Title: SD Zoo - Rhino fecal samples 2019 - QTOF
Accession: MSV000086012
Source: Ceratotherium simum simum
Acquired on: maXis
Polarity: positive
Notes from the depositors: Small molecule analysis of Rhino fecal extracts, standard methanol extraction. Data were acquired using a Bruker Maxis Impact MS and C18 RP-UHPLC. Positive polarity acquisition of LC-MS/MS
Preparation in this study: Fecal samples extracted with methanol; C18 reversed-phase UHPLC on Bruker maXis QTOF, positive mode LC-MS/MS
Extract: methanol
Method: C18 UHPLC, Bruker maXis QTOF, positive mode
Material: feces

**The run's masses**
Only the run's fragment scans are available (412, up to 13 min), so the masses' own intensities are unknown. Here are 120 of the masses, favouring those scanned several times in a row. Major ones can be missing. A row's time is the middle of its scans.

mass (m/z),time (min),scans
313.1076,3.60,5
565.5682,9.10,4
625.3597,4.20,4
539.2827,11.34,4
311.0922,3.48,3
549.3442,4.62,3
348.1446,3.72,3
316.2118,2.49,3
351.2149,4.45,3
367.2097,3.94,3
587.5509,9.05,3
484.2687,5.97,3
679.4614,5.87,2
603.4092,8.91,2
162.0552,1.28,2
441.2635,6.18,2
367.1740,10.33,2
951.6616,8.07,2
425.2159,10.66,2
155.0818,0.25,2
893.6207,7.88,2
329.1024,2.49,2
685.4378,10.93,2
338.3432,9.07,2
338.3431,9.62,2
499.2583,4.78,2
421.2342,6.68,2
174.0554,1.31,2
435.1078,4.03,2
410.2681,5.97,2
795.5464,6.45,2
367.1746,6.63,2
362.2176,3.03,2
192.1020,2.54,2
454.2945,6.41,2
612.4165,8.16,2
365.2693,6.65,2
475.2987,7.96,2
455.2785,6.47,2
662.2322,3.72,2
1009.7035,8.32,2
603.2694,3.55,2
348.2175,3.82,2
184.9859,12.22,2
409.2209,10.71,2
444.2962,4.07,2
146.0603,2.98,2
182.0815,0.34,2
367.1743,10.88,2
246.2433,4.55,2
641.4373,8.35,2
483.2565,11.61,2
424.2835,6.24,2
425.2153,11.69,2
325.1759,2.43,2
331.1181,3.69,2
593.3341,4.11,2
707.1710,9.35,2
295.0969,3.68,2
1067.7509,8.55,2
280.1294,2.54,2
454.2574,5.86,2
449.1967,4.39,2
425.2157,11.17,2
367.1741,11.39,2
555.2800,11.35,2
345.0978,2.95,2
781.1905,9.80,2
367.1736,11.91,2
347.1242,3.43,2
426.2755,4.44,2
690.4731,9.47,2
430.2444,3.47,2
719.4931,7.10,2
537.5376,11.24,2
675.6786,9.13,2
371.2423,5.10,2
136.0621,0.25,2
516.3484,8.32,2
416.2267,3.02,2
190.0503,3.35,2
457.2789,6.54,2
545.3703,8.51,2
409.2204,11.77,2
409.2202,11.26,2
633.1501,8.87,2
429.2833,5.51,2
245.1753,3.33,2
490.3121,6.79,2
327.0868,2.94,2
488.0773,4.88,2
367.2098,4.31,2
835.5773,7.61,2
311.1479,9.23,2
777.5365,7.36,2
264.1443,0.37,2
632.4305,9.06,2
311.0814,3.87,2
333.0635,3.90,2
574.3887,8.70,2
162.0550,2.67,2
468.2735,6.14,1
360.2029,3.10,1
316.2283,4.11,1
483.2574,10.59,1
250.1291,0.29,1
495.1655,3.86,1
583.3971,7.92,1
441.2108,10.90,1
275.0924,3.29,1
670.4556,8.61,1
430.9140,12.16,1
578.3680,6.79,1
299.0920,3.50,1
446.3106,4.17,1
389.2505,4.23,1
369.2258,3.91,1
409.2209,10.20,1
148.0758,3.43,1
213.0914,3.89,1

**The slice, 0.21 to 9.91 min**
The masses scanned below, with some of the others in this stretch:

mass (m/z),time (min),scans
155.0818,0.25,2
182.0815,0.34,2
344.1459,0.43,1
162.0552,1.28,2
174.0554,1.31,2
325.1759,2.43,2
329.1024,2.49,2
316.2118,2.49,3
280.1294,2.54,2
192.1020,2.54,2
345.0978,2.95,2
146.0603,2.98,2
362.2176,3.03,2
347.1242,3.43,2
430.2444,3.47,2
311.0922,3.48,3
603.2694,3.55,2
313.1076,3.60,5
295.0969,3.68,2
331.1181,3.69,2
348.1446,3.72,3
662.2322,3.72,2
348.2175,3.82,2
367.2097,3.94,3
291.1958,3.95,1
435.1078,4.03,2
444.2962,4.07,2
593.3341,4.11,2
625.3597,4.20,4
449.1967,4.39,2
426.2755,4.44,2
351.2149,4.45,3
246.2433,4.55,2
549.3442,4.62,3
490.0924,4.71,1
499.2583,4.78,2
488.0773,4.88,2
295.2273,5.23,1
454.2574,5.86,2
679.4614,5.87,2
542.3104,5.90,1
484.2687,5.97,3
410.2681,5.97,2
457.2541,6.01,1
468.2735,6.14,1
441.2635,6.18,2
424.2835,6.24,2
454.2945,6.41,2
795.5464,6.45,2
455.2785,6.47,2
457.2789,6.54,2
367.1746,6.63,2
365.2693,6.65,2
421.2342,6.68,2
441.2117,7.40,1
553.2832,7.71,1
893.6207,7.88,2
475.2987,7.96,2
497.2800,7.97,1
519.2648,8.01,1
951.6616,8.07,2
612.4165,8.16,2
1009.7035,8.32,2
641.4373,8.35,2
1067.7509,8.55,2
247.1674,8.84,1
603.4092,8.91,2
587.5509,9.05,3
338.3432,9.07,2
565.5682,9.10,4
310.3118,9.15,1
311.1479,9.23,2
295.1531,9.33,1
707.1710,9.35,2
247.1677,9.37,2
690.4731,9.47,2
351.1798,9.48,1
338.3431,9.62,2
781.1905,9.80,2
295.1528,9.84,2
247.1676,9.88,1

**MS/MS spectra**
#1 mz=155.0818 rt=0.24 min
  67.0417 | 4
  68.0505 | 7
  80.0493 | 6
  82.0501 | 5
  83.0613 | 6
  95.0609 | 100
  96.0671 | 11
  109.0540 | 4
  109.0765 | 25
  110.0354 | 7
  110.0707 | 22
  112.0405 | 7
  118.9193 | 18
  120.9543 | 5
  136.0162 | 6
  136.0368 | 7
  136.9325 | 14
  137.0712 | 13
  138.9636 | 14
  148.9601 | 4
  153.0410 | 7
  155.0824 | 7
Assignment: Likely formula C7H10N2O2 ([M+H]+, ion C7H11N2O2+). (p = 0.96).
Fragment ions:
  155.0824 C7H11N2O2+ (precursor)
  137.0712 C7H9N2O+ loss of H2O
  112.0405 C5H6NO2+ loss of C2H5N
  109.0765 C6H9N2+ loss of CH2O2
  95.0609 C5H7N2+ loss of C2H4O2
  83.0613 C4H7N2+ loss of C3H4O2
  80.0493 C5H6N+ loss of C2H5NO2
  68.0505 C4H6N+ loss of C3H5NO2

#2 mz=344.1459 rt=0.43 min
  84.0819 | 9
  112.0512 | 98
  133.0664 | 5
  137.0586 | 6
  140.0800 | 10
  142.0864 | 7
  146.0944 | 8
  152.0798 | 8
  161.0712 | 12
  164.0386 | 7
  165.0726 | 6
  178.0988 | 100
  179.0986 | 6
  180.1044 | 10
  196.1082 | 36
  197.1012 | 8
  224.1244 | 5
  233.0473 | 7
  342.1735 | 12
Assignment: Small ions: 84.0819 C5H10N+. Candidate ion formulas, none certain: C14H22N3O7+, score 0.11.

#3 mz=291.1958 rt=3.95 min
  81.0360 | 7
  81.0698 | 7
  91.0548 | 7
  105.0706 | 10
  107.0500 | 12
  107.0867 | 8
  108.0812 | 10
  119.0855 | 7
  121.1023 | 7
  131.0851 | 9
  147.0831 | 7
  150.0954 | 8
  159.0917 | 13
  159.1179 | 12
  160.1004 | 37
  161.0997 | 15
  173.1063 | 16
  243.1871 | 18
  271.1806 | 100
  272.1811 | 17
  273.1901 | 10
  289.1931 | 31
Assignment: Ion formula probably C18H27O3+. Some main peaks are unassigned, so the spectrum may be mixed.

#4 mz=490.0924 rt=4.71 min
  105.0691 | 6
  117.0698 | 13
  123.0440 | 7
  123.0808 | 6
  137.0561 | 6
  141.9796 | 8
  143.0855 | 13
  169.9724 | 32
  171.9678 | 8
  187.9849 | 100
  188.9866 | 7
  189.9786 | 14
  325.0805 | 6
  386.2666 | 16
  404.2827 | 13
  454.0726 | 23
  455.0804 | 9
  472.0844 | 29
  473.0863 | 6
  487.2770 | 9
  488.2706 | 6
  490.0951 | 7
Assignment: Mass differences fit H2O to 472.0844, 2 H2O to 454.0726. Candidate ion formulas, none certain: C21H20N3O9S+, score 0.25.

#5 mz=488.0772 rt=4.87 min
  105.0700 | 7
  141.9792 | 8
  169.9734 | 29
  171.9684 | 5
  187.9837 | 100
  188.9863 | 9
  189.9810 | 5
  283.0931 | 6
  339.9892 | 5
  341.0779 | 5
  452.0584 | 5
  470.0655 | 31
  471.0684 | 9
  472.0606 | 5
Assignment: Ion formula probably C22H22N3O4S3+. (p = 0.57).
Fragment ions:
  470.0655 C22H20N3O3S3+ loss of H2O
  452.0584 C22H18N3O2S3+ loss of 2 H2O
  187.9837 C6H6NO2S2+
  169.9734 C6H4NOS2+
  141.9792 C5H4NS2+
  105.0700 C8H9+

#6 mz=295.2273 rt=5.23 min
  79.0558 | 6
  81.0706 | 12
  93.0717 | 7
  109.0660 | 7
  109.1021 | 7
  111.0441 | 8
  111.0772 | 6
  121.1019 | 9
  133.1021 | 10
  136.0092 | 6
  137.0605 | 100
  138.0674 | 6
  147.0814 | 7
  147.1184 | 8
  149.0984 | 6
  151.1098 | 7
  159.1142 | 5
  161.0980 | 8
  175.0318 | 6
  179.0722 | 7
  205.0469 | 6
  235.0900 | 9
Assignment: Ion formula probably C18H31O3+. (p = 0.67).
Fragment ions:
  161.0980 C11H13O+
  149.0984 C10H13O+ loss of C8H18O2
  147.1184 C11H15+ loss of C7H16O3
  147.0814 C10H11O+
  137.0605 C8H9O2+ loss of C10H22O
  133.1021 C10H13+ loss of C8H18O3
  121.1019 C9H13+ loss of C9H18O3
  111.0441 C6H7O2+ loss of C12H24O
  109.1021 C8H13+ loss of C10H18O3
  109.0660 C7H9O+ loss of C11H22O2
  93.0717 C7H9+
  81.0706 C6H9+
  79.0558 C6H7+

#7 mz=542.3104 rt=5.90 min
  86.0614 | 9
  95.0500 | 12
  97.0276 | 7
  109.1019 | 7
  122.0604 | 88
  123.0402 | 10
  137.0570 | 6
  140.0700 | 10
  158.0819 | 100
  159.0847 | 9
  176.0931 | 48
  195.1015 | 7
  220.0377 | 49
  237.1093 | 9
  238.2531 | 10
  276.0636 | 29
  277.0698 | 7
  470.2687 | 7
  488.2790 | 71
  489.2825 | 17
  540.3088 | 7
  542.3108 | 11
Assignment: Ion formula probably C24H49NO10P+. (p = 0.70).
Fragment ions:
  488.2790 C24H43NO7P+ loss of 3 H2O
  470.2687 C24H41NO6P+
  238.2531 C16H32N+
  195.1015 C11H15O3+
  176.0931 C7H14NO4+
  158.0819 C7H12NO3+
  140.0700 C7H10NO2+
  122.0604 C7H8NO+
  109.1019 C8H13+
  97.0276 C5H5O2+
  95.0500 C6H7O+
  86.0614 C4H8NO+

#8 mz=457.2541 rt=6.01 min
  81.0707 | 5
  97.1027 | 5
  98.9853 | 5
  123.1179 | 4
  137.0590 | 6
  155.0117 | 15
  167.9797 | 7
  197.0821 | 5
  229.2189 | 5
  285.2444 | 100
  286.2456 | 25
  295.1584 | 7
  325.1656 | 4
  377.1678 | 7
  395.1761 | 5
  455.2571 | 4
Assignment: Tentatively the lipid LPG 14:0 (C20H41O9P, [M+H]+). (p = 0.64).
Fragment ions:
  325.1656 C17H25O6+
  285.2444 C17H33O3+ loss of C3H9O6P
  229.2189 C14H29O2+
  197.0821 C10H13O4+
  137.0590 C8H9O2+
  123.1179 C9H15+
  98.9853 H4O4P+
  97.1027 C7H13+
  81.0707 C6H9+

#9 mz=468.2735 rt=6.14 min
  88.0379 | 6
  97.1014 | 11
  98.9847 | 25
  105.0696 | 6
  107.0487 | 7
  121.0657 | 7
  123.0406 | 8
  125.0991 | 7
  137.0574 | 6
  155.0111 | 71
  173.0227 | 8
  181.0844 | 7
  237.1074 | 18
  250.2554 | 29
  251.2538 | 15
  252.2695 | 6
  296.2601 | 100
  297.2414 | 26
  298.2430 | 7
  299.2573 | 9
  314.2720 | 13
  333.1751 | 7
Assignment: Tentatively the lipid LPS O-15:1 (C21H42NO8P, [M+H]+). (p = 0.77).
Fragment ions:
  314.2720 C18H36NO3+ loss of C3H7O5P
  299.2573 C18H35O3+ loss of C3H8NO5P
  297.2414 C18H33O3+ loss of C3H10NO5P
  296.2601 C18H34NO2+ loss of C3H9O6P
  252.2695 C17H34N+
  250.2554 C17H32N+
  181.0844 C10H13O3+
  155.0111 C3H8O5P+
  121.0657 C8H9O+
  107.0487 C7H7O+
  105.0696 C8H9+
  98.9847 H4O4P+
  97.1014 C7H13+
  88.0379 C3H6NO2+

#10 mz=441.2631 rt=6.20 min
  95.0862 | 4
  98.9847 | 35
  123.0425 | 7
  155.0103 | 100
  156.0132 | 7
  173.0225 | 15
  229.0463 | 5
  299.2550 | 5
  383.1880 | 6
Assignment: Tentatively the lipid LPG O-14:1 (C20H41O8P, [M+H]+). (p = 0.53).
Fragment ions:
  383.1880 C16H32O8P+ loss of C4H10
  229.0463 C6H14O7P+
  155.0103 C3H8O5P+
  123.0425 C7H7O2+
  98.9847 H4O4P+
  95.0862 C7H11+

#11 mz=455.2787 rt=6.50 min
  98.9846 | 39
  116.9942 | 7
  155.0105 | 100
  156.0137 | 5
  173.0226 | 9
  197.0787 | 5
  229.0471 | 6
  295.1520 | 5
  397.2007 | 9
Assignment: Likely formula C21H43O8P ([M+H]+, ion C21H44O8P+). (p = 0.95). Class: Glycerophospholipids.
Fragment ions:
  397.2007 C17H34O8P+ loss of C4H10
  229.0471 C6H14O7P+
  155.0105 C3H8O5P+
  98.9846 H4O4P+

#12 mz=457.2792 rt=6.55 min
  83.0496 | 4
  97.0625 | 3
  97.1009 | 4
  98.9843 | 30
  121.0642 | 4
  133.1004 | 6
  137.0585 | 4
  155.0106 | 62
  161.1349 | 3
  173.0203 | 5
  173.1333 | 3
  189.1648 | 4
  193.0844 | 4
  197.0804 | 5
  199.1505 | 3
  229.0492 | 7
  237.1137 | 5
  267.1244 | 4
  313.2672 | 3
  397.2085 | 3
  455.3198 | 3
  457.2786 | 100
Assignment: [M+Na]+ of C22H42O8; best candidate, uncertain: Bis[2-(2-butoxyethoxy)ethyl] hexandioate, CCCCOCCOCCOC(=O)CCCCC(=O)OCCOCCOCCCC. Another ion of the same compound would help confirm this. (p = 0.51).
Fragment ions:
  457.2786 C22H42NaO8+ (precursor)
  237.1137 C13H17O4+
  199.1505 C15H19+
  189.1648 C14H21+
  173.1333 C13H17+
  161.1349 C12H17+
  97.1009 C7H13+
  97.0625 C4H10NaO+
  83.0496 C5H7O+

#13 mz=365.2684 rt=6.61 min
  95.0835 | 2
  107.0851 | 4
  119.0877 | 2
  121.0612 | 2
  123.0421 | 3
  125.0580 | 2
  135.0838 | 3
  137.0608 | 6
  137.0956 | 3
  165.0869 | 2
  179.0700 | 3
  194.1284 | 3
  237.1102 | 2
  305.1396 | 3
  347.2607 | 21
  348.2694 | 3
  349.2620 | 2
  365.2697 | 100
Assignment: Ion formula probably C22H37O4+. (p = 0.82).
Fragment ions:
  365.2697 C22H37O4+ (precursor)
  347.2607 C22H35O3+ loss of H2O
  237.1102 C13H17O4+ loss of C9H20
  179.0700 C10H11O3+ loss of C12H26O
  137.0956 C9H13O+
  137.0608 C8H9O2+
  119.0877 C9H11+
  107.0851 C8H11+

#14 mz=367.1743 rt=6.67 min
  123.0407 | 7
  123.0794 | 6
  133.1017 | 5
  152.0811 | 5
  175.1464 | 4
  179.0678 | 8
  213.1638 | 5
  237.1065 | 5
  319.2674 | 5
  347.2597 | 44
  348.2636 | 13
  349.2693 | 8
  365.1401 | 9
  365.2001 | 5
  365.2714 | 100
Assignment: Ion formula probably C17H28NaO7+. This spectrum alone may not be enough to confirm it. Some main peaks are unassigned, so the spectrum may be mixed.

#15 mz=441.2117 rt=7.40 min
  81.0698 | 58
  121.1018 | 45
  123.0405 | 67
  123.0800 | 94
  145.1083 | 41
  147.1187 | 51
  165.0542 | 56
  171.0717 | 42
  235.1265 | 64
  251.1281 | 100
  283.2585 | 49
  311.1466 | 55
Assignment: Likely formula C20H34O9 ([M+Na]+, ion C20H34NaO9+). This scan alone may not settle the call. (p = 0.76).
Fragment ions:
  147.1187 C11H15+
  123.0405 C5H8NaO2+
  121.1018 C9H13+
  81.0698 C6H9+

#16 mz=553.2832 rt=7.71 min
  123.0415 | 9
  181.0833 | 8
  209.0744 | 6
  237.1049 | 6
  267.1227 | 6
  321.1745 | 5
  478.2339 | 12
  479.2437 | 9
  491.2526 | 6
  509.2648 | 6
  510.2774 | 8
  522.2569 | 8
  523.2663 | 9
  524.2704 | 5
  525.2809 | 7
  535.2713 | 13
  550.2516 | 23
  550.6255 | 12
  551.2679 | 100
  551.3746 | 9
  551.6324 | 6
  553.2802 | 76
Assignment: Ion formula probably C30H42NaO8+. This scan alone may not settle the call.

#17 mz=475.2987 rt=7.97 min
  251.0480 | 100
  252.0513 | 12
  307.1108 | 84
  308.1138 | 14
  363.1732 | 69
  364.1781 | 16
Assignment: Likely formula C28H43O4P ([M+H]+, ion C28H44O4P+). (p = 0.90).
Fragment ions:
  363.1732 C20H28O4P+ loss of C8H16
  307.1108 C16H20O4P+ loss of C12H24

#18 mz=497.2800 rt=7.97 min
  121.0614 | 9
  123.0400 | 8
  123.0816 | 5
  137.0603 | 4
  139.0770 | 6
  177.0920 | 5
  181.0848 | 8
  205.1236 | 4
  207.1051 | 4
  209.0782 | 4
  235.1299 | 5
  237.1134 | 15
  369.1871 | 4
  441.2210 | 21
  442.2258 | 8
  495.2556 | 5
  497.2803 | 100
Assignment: Comes out with scan 17, and the two masses fit one molecule, C28H43O4P, as [M+H]+ there and [M+Na]+ here. Without that clue: [M+H]+ of C24H40N4O5S; best candidate, uncertain: Cc1c(C)c(S(=O)(=O)NC(N)=NCCCC(N)C(=O)OC(C)(C)C)c(C)c2c1OC(C)(C)CC2. This scan alone may not settle the call. (p = 0.53).
Fragment ions:
  497.2803 C24H41N4O5S+ (precursor)
  441.2210 C20H33N4O5S+ loss of C4H8
  235.1299 C9H19N2O5+
  207.1051 C9H19O3S+
  205.1236 C13H17O2+
  177.0920 C11H13O2+
  139.0770 C8H11O2+
  137.0603 C8H9O2+
  123.0816 C8H11O+
  123.0400 C2H7N2O4+
  121.0614 C3H9N2O3+
Candidates for C24H40N4O5S [M+H]+, with the chance of each:
  53% Cc1c(C)c(S(=O)(=O)NC(N)=NCCCC(N)C(=O)OC(C)(C)C)c(C)c2c1OC(C)(C)CC2
  47% other

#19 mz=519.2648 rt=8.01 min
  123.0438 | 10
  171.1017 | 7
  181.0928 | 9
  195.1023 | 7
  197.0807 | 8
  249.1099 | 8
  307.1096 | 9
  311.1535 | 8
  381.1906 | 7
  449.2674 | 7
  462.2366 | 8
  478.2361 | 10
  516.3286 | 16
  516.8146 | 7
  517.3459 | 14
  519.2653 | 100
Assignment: Comes out with scan 18, and the two masses fit one molecule, C24H40N4O5S, as [M+H]+ there and [M+Na]+ here. The ion is then C24H40N4NaO5S+.
Fragment ions:
  519.2653 C24H40N4NaO5S+ (precursor)
  462.2366 C22H37N3NaO4S+ loss of C2H3NO
  195.1023 C11H15O3+
  181.0928 C4H13N4O4+
  171.1017 C9H15O3+

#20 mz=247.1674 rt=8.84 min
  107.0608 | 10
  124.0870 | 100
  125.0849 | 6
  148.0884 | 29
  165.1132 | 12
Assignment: Ion formula probably C12H19N6+. (p = 0.74).
Fragment ions:
  165.1132 C8H13N4+ loss of C4H6N2
  148.0884 C8H10N3+ loss of C4H9N3
  124.0870 C6H10N3+ loss of C6H9N3
  107.0608 C6H7N2+ loss of C6H12N4

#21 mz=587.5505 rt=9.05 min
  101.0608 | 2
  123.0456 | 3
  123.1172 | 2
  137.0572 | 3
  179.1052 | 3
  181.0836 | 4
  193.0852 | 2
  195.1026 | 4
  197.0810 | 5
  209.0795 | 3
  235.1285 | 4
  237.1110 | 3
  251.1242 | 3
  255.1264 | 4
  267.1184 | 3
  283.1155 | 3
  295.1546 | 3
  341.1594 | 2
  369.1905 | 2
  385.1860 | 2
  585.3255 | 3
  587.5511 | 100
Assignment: Ion formula probably C36H72N2NaO2+. Another ion of the same compound would help confirm this.

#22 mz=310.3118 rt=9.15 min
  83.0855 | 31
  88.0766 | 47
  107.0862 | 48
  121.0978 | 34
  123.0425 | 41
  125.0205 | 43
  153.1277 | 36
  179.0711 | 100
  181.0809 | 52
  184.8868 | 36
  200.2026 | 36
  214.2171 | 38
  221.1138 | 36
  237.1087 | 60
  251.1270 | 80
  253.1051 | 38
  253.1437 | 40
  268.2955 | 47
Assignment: Ion formula C20H40NO+; adduct and structure open. This scan alone may not settle the call. Some main peaks are unassigned, so the spectrum may be mixed.

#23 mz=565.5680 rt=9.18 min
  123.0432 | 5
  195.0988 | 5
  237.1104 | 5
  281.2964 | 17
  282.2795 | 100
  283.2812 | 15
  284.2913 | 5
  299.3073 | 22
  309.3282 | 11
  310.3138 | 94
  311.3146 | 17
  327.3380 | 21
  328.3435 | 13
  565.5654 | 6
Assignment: [M+H]+ of C36H72N2O2; probably N-[2-(hexadecanoylamino)ethyl]octadecanamide, CCCCCCCCCCCCCCCCCC(=O)NCCNC(=O)CCCCCCCCCCCCCCC or a near isomer. (p = 0.72).
Fragment ions:
  565.5654 C36H73N2O2+ (precursor)
  327.3380 C20H43N2O+
  310.3138 C20H40NO+
  309.3282 C20H41N2+
  299.3073 C18H39N2O+
  282.2795 C18H36NO+
  281.2964 C18H37N2+
  123.0432 C7H7O2+

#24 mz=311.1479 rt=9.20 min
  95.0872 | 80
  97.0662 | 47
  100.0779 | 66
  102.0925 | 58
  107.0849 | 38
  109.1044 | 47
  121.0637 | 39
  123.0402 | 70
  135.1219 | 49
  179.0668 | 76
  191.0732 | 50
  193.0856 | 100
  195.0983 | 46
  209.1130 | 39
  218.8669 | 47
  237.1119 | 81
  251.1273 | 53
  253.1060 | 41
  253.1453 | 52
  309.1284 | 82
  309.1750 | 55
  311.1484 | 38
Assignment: Ion formula probably C14H24NaO6+. This scan alone may not settle the call. (p = 0.73).
Fragment ions:
  311.1484 C14H24NaO6+ (precursor)
  253.1453 C14H21O4+
  209.1130 C10H18NaO3+ loss of C4H6O3
  195.0983 C9H16NaO3+ loss of C5H8O3
  179.0668 C8H12NaO3+ loss of C6H12O3
  123.0402 C5H8NaO2+ loss of C9H16O4
  97.0662 C6H9O+
  95.0872 C7H11+

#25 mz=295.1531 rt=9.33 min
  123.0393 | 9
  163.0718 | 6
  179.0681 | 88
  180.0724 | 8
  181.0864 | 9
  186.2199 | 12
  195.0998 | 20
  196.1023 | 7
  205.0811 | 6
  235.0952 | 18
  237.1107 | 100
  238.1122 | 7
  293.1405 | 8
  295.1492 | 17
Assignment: Ion formula probably C14H24NaO5+. (p = 0.80).
Fragment ions:
  295.1492 C14H24NaO5+ (precursor)
  235.0952 C11H16NaO4+ loss of C3H8O
  181.0864 C10H13O3+
  179.0681 C8H12NaO3+ loss of C6H12O2
  163.0718 C8H12NaO2+ loss of C6H12O3
Candidates for C14H24O5 [M+Na]+, with the chance of each:
  16% 1,2-bis[(4S)-2,2-dimethyl-1,3-dioxolan-4-yl]but-3-en-2-ol, C=CC(O)(CC1COC(C)(C)O1)C1COC(C)(C)O1
  84% other

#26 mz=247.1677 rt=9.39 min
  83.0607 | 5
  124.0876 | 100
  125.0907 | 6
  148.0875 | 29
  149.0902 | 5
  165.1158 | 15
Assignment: Ion formula probably C12H19N6+. (p = 0.74).
Fragment ions:
  165.1158 C8H13N4+ loss of C4H6N2
  148.0875 C8H10N3+ loss of C4H9N3
  124.0876 C6H10N3+ loss of C6H9N3
  83.0607 C4H7N2+ loss of C8H12N4

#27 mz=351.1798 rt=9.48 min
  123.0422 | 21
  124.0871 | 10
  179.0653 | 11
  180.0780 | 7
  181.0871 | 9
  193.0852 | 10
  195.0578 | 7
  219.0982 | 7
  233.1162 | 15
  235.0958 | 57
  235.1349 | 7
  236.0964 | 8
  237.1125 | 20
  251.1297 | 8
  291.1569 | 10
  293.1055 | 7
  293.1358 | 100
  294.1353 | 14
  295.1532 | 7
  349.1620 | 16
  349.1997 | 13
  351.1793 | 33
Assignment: Likely formula C17H28O6 ([M+Na]+, ion C17H28NaO6+). (p = 0.83).
Fragment ions:
  351.1793 C17H28NaO6+ (precursor)
  291.1569 C15H24NaO4+ loss of C2H4O2
  251.1297 C14H19O4+
  235.1349 C14H19O3+
  235.0958 C11H16NaO4+ loss of C6H12O2
  219.0982 C11H16NaO3+ loss of C6H12O3
  181.0871 C10H13O3+ loss of C7H15NaO3
  123.0422 C5H8NaO2+

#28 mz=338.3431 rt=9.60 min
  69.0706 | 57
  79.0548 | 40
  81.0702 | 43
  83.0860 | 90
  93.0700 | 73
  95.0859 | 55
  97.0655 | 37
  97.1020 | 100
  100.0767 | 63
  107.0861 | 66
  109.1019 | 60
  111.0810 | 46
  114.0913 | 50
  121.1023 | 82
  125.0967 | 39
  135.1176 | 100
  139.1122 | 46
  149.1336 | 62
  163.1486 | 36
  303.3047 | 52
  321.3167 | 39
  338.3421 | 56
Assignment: Tentatively the lipid FA 22:1 amide (C22H43NO, [M+H]+). (p = 0.98).
Fragment ions:
  338.3421 C22H44NO+ (precursor)
  321.3167 C22H41O+ loss of NH3
  303.3047 C22H39+ loss of H2O + NH3
  163.1486 C12H19+
  149.1336 C11H17+
  139.1122 C9H15O+ loss of C13H29N
  135.1176 C10H15+
  125.0967 C8H13O+
  121.1023 C9H13+
  114.0913 C6H12NO+
  111.0810 C7H11O+
  109.1019 C8H13+
  107.0861 C8H11+
  100.0767 C5H10NO+
  97.1020 C7H13+
  97.0655 C6H9O+
  95.0859 C7H11+
  93.0700 C7H9+
  83.0860 C6H11+
  81.0702 C6H9+
  79.0548 C6H7+
  69.0706 C5H9+

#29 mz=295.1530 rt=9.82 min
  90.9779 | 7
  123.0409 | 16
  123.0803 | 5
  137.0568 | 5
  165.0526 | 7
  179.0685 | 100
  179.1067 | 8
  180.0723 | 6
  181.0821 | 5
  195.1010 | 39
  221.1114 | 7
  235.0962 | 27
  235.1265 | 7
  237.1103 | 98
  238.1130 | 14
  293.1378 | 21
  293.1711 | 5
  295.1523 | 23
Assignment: Ion formula probably C14H24NaO5+. (p = 0.80).
Fragment ions:
  295.1523 C14H24NaO5+ (precursor)
  235.0962 C11H16NaO4+ loss of C3H8O
  181.0821 C8H14NaO3+ loss of C6H10O2
  179.0685 C8H12NaO3+ loss of C6H12O2
  165.0526 C7H10NaO3+ loss of C7H14O2
  137.0568 C6H10NaO2+ loss of C8H14O3
  123.0409 C5H8NaO2+ loss of C9H16O3
  90.9779 C3NaO2+
Candidates for C14H24O5 [M+Na]+, with the chance of each:
  16% 1,2-bis[(4S)-2,2-dimethyl-1,3-dioxolan-4-yl]but-3-en-2-ol, C=CC(O)(CC1COC(C)(C)O1)C1COC(C)(C)O1
  84% other

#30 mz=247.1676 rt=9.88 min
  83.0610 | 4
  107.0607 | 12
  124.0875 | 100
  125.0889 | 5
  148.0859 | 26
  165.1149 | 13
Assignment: Ion formula probably C12H19N6+. (p = 0.74).
Fragment ions:
  165.1149 C8H13N4+ loss of C4H6N2
  148.0859 C8H10N3+ loss of C4H9N3
  124.0875 C6H10N3+ loss of C6H9N3
  107.0607 C6H7N2+ loss of C6H12N4
  83.0610 C4H7N2+ loss of C8H12N4

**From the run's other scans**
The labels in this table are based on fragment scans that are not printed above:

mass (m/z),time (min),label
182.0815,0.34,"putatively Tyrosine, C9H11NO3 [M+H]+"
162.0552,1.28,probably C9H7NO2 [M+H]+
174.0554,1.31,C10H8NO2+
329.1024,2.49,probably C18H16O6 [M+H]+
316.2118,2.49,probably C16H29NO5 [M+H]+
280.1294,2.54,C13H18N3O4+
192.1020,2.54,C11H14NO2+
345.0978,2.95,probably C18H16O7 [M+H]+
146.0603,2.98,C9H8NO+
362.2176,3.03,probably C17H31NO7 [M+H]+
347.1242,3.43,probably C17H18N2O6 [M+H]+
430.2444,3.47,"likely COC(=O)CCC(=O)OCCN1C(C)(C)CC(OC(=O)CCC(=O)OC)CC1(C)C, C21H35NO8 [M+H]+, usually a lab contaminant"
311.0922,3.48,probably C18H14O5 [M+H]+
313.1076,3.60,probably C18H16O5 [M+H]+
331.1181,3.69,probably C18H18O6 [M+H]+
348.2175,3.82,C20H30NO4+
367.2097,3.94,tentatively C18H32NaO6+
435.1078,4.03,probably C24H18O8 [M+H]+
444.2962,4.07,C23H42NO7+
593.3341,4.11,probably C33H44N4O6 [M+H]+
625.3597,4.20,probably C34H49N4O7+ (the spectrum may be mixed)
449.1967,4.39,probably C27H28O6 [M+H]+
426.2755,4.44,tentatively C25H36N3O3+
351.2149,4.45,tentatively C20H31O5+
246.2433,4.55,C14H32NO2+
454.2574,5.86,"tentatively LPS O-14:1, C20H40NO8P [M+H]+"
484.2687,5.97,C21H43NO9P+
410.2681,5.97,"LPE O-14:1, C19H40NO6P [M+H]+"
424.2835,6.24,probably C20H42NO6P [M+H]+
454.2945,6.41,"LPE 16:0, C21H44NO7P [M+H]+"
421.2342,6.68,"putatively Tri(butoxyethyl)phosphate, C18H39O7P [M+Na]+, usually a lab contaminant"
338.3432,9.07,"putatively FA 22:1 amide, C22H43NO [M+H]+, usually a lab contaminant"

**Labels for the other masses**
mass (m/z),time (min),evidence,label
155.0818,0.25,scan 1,probably C7H10N2O2 [M+H]+
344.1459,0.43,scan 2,unassigned
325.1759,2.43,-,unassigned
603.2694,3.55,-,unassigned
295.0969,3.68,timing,probably [M+H-2H2O]+ of the molecule that gives 331.1181 (C18H18O6)
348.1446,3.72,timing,probably [M+NH4]+ of the molecule that gives 331.1181 (C18H18O6)
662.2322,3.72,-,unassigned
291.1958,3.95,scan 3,tentatively C18H27O3+ (the spectrum may be mixed)
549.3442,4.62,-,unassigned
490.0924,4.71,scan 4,unassigned
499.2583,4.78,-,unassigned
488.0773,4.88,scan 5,tentatively C22H22N3O4S3+
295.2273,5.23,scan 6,tentatively C18H31O3+
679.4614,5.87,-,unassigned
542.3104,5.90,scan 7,tentatively C24H49NO10P+
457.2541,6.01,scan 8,"tentatively LPG 14:0, C20H41O9P [M+H]+"
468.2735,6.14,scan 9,"tentatively LPS O-15:1, C21H42NO8P [M+H]+"
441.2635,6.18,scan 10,"tentatively LPG O-14:1, C20H41O8P [M+H]+"
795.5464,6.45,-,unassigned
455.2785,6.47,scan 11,probably C21H43O8P [M+H]+
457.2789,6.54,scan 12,"tentatively Bis[2-(2-butoxyethoxy)ethyl] hexandioate, C22H42O8 [M+Na]+, usually a lab contaminant"
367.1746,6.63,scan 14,tentatively C17H28NaO7+ (the spectrum may be mixed)
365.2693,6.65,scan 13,tentatively C22H37O4+
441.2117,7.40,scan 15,probably C20H34O9 [M+Na]+
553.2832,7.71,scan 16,tentatively C30H42NaO8+
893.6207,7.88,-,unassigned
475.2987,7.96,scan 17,probably C28H43O4P [M+H]+
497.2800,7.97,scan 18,"tentatively Cc1c(C)c(S(=O)(=O)NC(N)=NCCCC(N)C(=O)OC(C)(C)C)c(C)c2c1OC(C)(C)CC2, C24H40N4O5S [M+H]+"
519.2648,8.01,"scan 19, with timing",probably [M+Na]+ of the molecule that gives 497.2800 (C24H40N4O5S)
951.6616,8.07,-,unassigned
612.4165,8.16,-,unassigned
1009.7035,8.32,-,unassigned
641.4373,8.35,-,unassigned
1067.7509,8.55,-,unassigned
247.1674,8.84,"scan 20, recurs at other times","tentatively C12H19N6+ (perhaps background, or a peak's tail)"
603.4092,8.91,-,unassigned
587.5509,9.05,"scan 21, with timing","probably [M+Na]+ of the molecule that gives 565.5682 (likely N-[2-(hexadecanoylamino)ethyl]octadecanamide or an isomer), usually a lab contaminant"
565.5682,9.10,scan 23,"likely N-[2-(hexadecanoylamino)ethyl]octadecanamide or an isomer, C36H72N2O2 [M+H]+, usually a lab contaminant"
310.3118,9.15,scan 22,probably C20H40NO+ (the spectrum may be mixed)
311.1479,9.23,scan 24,tentatively C14H24NaO6+
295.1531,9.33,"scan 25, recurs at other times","tentatively C14H24NaO5+ (perhaps background, or a peak's tail)"
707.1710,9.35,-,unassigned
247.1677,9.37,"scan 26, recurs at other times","tentatively C12H19N6+ (perhaps background, or a peak's tail)"
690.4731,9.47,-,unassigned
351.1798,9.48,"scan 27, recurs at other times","probably C17H28O6 [M+Na]+ (perhaps background, or a peak's tail)"
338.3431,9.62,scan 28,"tentatively FA 22:1 amide, C22H43NO [M+H]+, usually a lab contaminant"
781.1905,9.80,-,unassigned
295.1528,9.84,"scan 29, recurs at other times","tentatively C14H24NaO5+ (perhaps background, or a peak's tail)"
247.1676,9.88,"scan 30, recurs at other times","tentatively C12H19N6+ (perhaps background, or a peak's tail)"

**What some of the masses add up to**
- At 3.69 min, 3 masses probably come from one molecule, C18H18O6: 331.1181 [M+H]+, 348.1446 [M+NH4]+ and 295.0969 [M+H-2H2O]+.
- At 7.97 min, 2 masses probably come from one molecule, tentatively Cc1c(C)c(S(=O)(=O)NC(N)=NCCCC(N)C(=O)OC(C)(C)C)c(C)c2c1OC(C)(C)CC2 (C24H40N4O5S): 497.2800 [M+H]+ and 519.2648 [M+Na]+.
- At 9.10 min, 2 masses probably come from one molecule, likely N-[2-(hexadecanoylamino)ethyl]octadecanamide or an isomer (C36H72N2O2), usually a lab contaminant: 565.5682 [M+H]+ and 587.5509 [M+Na]+.